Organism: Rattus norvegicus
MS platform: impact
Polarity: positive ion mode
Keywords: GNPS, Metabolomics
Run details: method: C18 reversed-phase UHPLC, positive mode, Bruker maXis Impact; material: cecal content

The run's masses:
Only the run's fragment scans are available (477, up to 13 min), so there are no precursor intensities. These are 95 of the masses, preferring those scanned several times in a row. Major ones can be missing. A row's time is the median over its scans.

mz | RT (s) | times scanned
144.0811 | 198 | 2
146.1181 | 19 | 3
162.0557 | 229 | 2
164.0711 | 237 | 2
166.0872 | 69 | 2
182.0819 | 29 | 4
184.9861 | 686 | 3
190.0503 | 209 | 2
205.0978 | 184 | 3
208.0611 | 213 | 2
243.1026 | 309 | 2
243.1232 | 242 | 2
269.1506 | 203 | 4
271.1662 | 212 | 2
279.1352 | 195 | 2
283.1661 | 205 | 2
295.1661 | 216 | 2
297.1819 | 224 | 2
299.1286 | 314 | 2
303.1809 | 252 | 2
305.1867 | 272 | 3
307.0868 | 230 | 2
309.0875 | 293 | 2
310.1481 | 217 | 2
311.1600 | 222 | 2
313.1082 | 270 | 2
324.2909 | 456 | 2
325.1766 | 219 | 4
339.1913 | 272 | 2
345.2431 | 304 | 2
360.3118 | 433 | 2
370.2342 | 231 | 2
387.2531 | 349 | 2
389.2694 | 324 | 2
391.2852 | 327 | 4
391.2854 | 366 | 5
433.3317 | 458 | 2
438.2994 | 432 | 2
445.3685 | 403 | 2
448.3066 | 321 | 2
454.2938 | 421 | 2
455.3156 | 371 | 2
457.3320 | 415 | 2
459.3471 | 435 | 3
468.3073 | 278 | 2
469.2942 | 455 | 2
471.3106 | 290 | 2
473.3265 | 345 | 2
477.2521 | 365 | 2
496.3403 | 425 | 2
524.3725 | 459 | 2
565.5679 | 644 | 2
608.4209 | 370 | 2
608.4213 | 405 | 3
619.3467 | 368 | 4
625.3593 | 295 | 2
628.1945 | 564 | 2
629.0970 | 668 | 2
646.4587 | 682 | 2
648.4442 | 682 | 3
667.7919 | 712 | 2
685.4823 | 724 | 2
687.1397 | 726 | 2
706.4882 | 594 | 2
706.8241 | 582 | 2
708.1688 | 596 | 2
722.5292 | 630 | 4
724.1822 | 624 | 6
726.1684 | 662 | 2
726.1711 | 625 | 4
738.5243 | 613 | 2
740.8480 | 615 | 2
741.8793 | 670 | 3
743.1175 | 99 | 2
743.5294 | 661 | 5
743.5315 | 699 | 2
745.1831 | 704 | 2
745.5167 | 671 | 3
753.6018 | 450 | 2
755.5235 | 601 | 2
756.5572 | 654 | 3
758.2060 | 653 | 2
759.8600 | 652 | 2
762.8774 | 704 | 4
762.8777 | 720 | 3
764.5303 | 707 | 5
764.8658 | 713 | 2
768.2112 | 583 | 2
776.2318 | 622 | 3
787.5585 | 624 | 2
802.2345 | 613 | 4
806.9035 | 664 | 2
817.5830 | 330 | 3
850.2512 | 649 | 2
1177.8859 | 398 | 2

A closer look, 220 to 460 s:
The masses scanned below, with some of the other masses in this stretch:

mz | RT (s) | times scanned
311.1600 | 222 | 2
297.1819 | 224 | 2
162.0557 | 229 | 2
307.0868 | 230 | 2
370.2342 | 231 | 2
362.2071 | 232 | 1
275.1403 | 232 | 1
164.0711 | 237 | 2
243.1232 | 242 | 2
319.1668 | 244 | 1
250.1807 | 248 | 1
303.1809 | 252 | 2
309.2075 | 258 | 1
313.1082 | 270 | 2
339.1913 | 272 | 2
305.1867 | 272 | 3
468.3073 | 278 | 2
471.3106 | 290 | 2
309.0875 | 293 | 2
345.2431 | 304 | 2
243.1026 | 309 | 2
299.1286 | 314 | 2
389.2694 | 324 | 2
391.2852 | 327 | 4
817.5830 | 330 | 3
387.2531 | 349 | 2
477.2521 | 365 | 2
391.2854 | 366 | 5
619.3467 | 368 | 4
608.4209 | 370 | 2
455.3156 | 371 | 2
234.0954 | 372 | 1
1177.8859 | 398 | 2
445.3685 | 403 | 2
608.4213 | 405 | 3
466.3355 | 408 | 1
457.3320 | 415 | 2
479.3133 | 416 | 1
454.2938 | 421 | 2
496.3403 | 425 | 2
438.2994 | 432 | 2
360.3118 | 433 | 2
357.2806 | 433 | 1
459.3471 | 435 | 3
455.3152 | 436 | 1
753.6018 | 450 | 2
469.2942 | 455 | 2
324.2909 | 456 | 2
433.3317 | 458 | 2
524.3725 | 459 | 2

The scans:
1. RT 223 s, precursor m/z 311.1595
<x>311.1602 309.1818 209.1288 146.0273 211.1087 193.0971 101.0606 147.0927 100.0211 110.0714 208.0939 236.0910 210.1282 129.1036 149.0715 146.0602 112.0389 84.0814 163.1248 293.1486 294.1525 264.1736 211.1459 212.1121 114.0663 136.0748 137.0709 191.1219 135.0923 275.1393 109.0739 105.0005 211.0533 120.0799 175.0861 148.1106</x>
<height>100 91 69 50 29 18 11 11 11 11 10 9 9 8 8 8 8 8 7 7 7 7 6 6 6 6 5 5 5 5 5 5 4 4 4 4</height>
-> By mass alone: 135.0923 C8H11N2+, 114.0663 C4H8N3O+, 112.0389 C5H6NO2+, 110.0714 C5H8N3+, 101.0606 C5H9O2+, 84.0814 C5H10N+.

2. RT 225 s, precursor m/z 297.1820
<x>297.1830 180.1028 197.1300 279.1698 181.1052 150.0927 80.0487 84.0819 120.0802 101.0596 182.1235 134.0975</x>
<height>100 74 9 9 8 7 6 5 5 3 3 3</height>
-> Ion C15H25N2O4+, likely [M+H]+ of C15H24N2O4; structure open. A better scan would help confirm this.
Annotated peaks: 80.0487 = C5H6N+; 84.0819 = C5H10N+; 101.0596 = C5H9O2+ (loss of C10H16N2O2); 120.0802 = C8H10N+ (loss of C7H15NO4); 134.0975 = C9H12N+ (loss of C6H13NO4); 150.0927 = C9H12NO+ (loss of C6H13NO3); 180.1028 = C10H14NO2+ (loss of C5H11NO2); 279.1698 = C15H23N2O3+ (loss of H2O); 297.1830 = C15H25N2O4+ precursor

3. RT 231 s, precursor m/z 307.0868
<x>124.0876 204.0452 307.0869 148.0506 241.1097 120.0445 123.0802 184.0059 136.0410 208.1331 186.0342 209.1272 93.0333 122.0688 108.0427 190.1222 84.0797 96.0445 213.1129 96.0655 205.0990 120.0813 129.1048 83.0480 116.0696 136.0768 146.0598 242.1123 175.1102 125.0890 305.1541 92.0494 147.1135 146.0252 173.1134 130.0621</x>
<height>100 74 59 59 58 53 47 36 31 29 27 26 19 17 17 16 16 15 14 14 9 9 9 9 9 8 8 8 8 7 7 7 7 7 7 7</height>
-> [M+H]+ of C13H14N4O3S; best candidate, uncertain: Cc1cc(C)nc(NS(=O)(=O)c2ccc(NC=O)cc2)n1. Class: Benzene and substituted derivatives.
Candidates for C13H14N4O3S [M+H]+, with the chance of each: 70% Cc1cc(C)nc(NS(=O)(=O)c2ccc(NC=O)cc2)n1; 30% something else
Annotated peaks: 92.0494 = C6H6N+; 93.0333 = C6H5O+; 96.0445 = C5H6NO+; 108.0427 = C4H4N4+•; 120.0445 = C7H6NO+ (loss of C6H9N3O2S); 120.0813 = C8H10N+ (loss of C5H5N3O3S); 123.0802 = C8H11O+ (loss of C5H4N4O2S); 124.0876 = C6H10N3+ (loss of C7H5NO3S); 130.0621 = C4H8N3O2+ (loss of C9H7NOS); 136.0768 = C8H10NO+ (loss of C5H5N3O2S); 146.0598 = C9H8NO+ (loss of C4H7N3O2S); 148.0506 = C7H6N3O+ (loss of C6H9NO2S); 184.0059 = C7H6NO3S+ (loss of C6H9N3); 186.0342 = C6H8N3O2S+ (loss of C7H7NO); 190.1222 = C10H14N4+•; 204.0452 = C6H10N3O3S+ (loss of C7H5N); 241.1097 = C13H13N4O+ (loss of H2O2S); 307.0869 = C13H15N4O3S+ precursor

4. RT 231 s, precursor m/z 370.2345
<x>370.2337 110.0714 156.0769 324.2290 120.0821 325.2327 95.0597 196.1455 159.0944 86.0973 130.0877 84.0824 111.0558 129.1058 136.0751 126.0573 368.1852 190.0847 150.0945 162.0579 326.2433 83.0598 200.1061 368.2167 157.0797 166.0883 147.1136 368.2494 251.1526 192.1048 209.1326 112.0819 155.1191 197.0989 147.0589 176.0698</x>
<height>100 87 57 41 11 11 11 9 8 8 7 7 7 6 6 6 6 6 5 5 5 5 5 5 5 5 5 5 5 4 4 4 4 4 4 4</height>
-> Best ion formula, uncertain: C18H32N3O5+.
Annotated peaks: 83.0598 = C4H7N2+; 86.0973 = C5H12N+; 95.0597 = C5H7N2+; 110.0714 = C5H8N3+; 111.0558 = C5H7N2O+; 136.0751 = C8H10NO+; 147.1136 = C6H15N2O2+; 155.1191 = C8H15N2O+; 156.0769 = C6H10N3O2+; 196.1455 = C10H18N3O+ (loss of C8H14O4); 209.1326 = C16H17+; 324.2290 = C17H30N3O3+ (loss of CH2O2); 326.2433 = C17H32N3O3+ (loss of CO2); 370.2337 = C18H32N3O5+ precursor

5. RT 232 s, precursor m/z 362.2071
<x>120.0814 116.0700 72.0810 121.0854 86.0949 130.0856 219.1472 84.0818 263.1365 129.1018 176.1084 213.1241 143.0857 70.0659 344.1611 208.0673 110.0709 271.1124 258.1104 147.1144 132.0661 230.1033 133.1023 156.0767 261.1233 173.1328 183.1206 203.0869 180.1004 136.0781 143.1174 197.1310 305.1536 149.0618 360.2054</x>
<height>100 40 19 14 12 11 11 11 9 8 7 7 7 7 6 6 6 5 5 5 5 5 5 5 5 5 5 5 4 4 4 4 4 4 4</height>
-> Ion C19H28N3O4+, likely [M+H]+ of C19H27N3O4; structure open. A better scan would help confirm this.
Candidates for C19H27N3O4 [M+H]+, with the chance of each: 15% Val-Phe-Pro, CC(C)C(N)C(=O)NC(Cc1ccccc1)C(=O)N1CCCC1C(=O)O; 9% Phe-Val-Pro, CC(C)C(NC(=O)C(N)Cc1ccccc1)C(=O)N1CCCC1C(=O)O; 4% CCCC(N)C(=O)NC(Cc1ccccc1)C(=O)N1CCCC1C(=O)O (in silico); 72% something else
Annotated peaks: 70.0659 = C4H8N+; 72.0810 = C4H10N+; 84.0818 = C5H10N+; 110.0709 = C5H8N3+; 116.0700 = C5H10NO2+; 120.0814 = C8H10N+; 129.1018 = C6H13N2O+; 132.0661 = C5H10NO3+; 133.1023 = C10H13+; 143.0857 = C11H11+; 143.1174 = C7H15N2O+; 156.0767 = C6H10N3O2+; 173.1328 = C13H17+ (loss of C6H11N3O4); 176.1084 = C11H14NO+ (loss of C8H14N2O3); 203.0869 = C16H11+; 213.1241 = C10H17N2O3+ (loss of C9H11NO); 261.1233 = C14H17N2O3+ (loss of C5H11NO)

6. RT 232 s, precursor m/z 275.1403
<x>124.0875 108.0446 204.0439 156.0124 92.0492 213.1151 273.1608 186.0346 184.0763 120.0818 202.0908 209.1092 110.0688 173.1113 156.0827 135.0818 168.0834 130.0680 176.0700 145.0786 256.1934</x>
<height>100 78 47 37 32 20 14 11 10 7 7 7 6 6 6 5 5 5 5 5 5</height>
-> By mass alone: 120.0818 C8H10N+, 108.0446 C6H6NO+, 92.0492 C6H6N+.

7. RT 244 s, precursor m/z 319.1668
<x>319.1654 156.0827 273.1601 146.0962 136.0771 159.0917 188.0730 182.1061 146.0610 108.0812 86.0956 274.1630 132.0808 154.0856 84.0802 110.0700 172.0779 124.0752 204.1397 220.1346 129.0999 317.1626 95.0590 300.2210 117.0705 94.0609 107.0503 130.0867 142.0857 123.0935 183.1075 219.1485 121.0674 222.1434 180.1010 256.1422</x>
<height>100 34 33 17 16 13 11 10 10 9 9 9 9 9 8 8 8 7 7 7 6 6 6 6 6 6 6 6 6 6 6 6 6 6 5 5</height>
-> Best ion formula, uncertain: C17H23N2O4+. A better scan would help confirm this.

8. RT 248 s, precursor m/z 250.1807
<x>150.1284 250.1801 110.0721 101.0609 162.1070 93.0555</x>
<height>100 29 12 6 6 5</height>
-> Ion formula C15H24NO2+; adduct and structure open. A better scan would help confirm this.
Annotated peaks: 101.0609 = C5H9O2+ (loss of C10H15N); 150.1284 = C10H16N+ (loss of C5H8O2); 250.1801 = C15H24NO2+ precursor

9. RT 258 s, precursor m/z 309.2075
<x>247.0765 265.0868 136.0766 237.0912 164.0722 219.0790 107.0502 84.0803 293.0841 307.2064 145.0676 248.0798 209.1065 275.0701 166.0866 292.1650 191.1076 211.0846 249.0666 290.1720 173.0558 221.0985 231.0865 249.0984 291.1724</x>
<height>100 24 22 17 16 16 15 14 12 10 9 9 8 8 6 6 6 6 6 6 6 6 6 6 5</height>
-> By mass alone: 107.0502 C7H7O+, 84.0803 C5H10N+.

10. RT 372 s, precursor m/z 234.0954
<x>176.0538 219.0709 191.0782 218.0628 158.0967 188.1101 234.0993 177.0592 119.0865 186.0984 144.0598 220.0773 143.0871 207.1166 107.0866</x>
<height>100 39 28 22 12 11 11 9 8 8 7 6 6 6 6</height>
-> Formula candidates: C13H16NOS+ 0.80. If right, neutral C13H15NOS, [M+H]+. Assuming C13H16NOS+: fragment formulas: 176.0538 C10H10NS+, 158.0967 C11H12N+, 119.0865 C9H11+, 107.0866 C8H11+.

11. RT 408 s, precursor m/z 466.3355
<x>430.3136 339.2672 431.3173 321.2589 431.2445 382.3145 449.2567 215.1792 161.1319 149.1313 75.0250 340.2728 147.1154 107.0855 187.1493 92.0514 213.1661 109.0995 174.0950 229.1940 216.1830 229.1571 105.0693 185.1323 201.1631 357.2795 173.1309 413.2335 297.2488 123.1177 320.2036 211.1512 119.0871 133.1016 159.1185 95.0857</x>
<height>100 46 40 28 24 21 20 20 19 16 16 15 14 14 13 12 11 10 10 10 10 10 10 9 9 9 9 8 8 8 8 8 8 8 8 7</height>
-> Precursor loses 2 H2O to 430.3136. By mass alone: 133.1016 C10H13+, 123.1177 C9H15+, 107.0855 C8H11+, 95.0857 C7H11+.

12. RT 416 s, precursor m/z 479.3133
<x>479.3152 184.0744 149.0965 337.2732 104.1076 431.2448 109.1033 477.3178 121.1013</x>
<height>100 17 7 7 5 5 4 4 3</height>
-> By mass alone: 149.0965 C10H13O+, 121.1013 C9H13+, 104.1076 C5H14NO+.

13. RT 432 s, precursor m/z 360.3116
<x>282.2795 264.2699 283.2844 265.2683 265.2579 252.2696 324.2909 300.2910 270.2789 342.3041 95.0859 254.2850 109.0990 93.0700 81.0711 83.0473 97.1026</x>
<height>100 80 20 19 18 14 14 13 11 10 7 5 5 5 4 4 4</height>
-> A weak lead: Cer 20:0;O3, C20H41NO4, [M+H]+.
Annotated peaks: 93.0700 = C7H9+; 95.0859 = C7H11+; 252.2696 = C17H34N+ (loss of C3H8O4); 254.2850 = C17H36N+ (loss of C3H6O4); 264.2699 = C18H34N+; 270.2789 = C17H36NO+ (loss of C3H6O3); 282.2795 = C18H36NO+ (loss of C2H6O3); 300.2910 = C18H38NO2+ (loss of C2H4O2); 324.2909 = C20H38NO2+ (loss of 2 H2O)

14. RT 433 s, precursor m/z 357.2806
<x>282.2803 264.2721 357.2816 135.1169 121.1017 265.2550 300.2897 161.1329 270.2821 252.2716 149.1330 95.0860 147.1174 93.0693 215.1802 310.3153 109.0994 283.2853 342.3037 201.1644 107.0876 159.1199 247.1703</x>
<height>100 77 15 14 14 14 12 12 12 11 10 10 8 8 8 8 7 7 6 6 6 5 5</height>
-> By mass alone: 161.1329 C12H17+, 149.1330 C11H17+, 147.1174 C11H15+, 135.1169 C10H15+, 121.1017 C9H13+, 95.0860 C7H11+.

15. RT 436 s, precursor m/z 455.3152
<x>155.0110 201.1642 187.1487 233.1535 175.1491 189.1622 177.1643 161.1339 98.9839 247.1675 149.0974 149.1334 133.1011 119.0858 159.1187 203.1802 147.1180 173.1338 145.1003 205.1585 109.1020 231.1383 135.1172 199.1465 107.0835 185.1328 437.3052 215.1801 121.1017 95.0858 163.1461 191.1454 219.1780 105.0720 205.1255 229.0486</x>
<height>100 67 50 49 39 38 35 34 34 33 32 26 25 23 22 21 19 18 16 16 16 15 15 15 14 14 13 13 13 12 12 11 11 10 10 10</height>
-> Ion formula C29H43O4+; adduct and structure open. A better scan would help confirm this.
Annotated peaks: 95.0858 = C7H11+; 109.1020 = C8H13+; 119.0858 = C9H11+; 121.1017 = C9H13+; 133.1011 = C10H13+; 135.1172 = C10H15+; 147.1180 = C11H15+; 149.0974 = C10H13O+; 149.1334 = C11H17+; 173.1338 = C13H17+; 175.1491 = C13H19+; 177.1643 = C13H21+; 185.1328 = C14H17+; 187.1487 = C14H19+; 201.1642 = C15H21+; 203.1802 = C15H23+; 205.1585 = C14H21O+; 215.1801 = C16H23+; 231.1383 = C15H19O2+; 233.1535 = C15H21O2+; 437.3052 = C29H41O3+ (loss of H2O)

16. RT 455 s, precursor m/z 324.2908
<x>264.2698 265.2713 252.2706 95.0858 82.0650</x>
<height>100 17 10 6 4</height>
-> A weak lead: Cer 20:1;O2, C20H39NO3, [M+H-H2O]+. A better scan would help confirm this.
Annotated peaks: 82.0650 = C5H8N+; 95.0858 = C7H11+; 264.2698 = C18H34N+ (loss of C2H4O2)

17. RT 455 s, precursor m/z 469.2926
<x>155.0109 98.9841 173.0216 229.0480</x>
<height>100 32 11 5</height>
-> A weak lead: LPG O-16:1, C22H45O8P, [M+H]+.
Annotated peaks: 98.9841 = H4O4P+; 155.0109 = C3H8O5P+; 173.0216 = C3H10O6P+; 229.0480 = C6H14O7P+

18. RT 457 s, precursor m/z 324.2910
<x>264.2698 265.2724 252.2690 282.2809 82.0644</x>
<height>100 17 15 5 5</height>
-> Likely the lipid Cer 20:1;O2 (C20H39NO3, [M+H-H2O]+).
Annotated peaks: 82.0644 = C5H8N+; 252.2690 = C17H34N+ (loss of C3H4O2); 264.2698 = C18H34N+ (loss of C2H4O2); 282.2809 = C18H36NO+ (loss of C2H2O)

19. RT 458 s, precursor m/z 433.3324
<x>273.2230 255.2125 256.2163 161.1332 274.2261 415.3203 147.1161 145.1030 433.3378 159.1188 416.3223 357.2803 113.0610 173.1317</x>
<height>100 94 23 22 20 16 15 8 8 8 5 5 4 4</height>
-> Ion C27H45O4+, likely [M+H]+ of C27H44O4; structure open. A better scan would help confirm this.
Annotated peaks: 161.1332 = C12H17+; 255.2125 = C19H27+ (loss of C8H18O4); 273.2230 = C19H29O+ (loss of C8H16O3); 357.2803 = C24H37O2+ (loss of C3H8O2); 415.3203 = C27H43O3+ (loss of H2O)

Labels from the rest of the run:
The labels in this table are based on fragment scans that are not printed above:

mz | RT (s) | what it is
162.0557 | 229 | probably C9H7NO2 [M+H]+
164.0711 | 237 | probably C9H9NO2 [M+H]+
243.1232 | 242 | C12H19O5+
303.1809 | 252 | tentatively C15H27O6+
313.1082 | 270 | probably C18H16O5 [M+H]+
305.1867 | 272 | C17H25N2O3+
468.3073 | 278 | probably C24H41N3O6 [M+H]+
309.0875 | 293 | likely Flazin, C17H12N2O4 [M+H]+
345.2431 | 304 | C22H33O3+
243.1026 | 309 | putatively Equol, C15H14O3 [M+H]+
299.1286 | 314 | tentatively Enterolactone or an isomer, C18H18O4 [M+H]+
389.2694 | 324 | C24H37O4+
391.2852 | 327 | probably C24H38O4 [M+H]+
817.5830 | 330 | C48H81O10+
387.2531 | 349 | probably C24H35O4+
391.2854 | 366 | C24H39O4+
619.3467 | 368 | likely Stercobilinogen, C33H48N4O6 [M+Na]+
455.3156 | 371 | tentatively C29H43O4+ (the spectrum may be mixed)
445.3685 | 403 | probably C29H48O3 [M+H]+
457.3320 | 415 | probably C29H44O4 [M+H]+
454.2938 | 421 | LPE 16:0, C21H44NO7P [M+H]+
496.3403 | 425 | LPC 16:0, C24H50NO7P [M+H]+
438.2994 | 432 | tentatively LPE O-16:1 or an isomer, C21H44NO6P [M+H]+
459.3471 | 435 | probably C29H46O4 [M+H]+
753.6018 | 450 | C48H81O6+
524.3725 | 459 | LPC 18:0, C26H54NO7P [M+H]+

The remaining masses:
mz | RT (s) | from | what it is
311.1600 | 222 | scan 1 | unassigned
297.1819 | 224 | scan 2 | probably C15H24N2O4 [M+H]+
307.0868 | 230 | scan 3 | tentatively Cc1cc(C)nc(NS(=O)(=O)c2ccc(NC=O)cc2)n1, C13H14N4O3S [M+H]+
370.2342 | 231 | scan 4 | tentatively C18H32N3O5+
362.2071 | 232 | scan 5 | probably C19H27N3O4 [M+H]+
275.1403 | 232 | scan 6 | unassigned
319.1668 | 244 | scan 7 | tentatively C17H23N2O4+
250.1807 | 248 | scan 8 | probably C15H24NO2+
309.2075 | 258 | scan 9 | unassigned
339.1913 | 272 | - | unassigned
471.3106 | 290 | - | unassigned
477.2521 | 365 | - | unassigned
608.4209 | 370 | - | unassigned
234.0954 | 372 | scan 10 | unassigned
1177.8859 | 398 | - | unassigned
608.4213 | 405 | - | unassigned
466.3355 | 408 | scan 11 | unassigned
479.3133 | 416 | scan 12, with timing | probably [M+Na]+ of the molecule that gives 457.3320 (C29H44O4)
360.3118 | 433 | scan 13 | tentatively Cer 20:0;O3, C20H41NO4 [M+H]+
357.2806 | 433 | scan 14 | unassigned
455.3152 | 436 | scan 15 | probably C29H43O4+
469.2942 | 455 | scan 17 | tentatively LPG O-16:1, C22H45O8P [M+H]+
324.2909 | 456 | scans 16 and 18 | likely Cer 20:1;O2, C20H39NO3 [M+H-H2O]+
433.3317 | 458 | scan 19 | probably C27H44O4 [M+H]+

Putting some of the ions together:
- At 415 s, 2 masses probably come from one molecule, C29H44O4: 457.3320 [M+H]+ and 479.3133 [M+Na]+.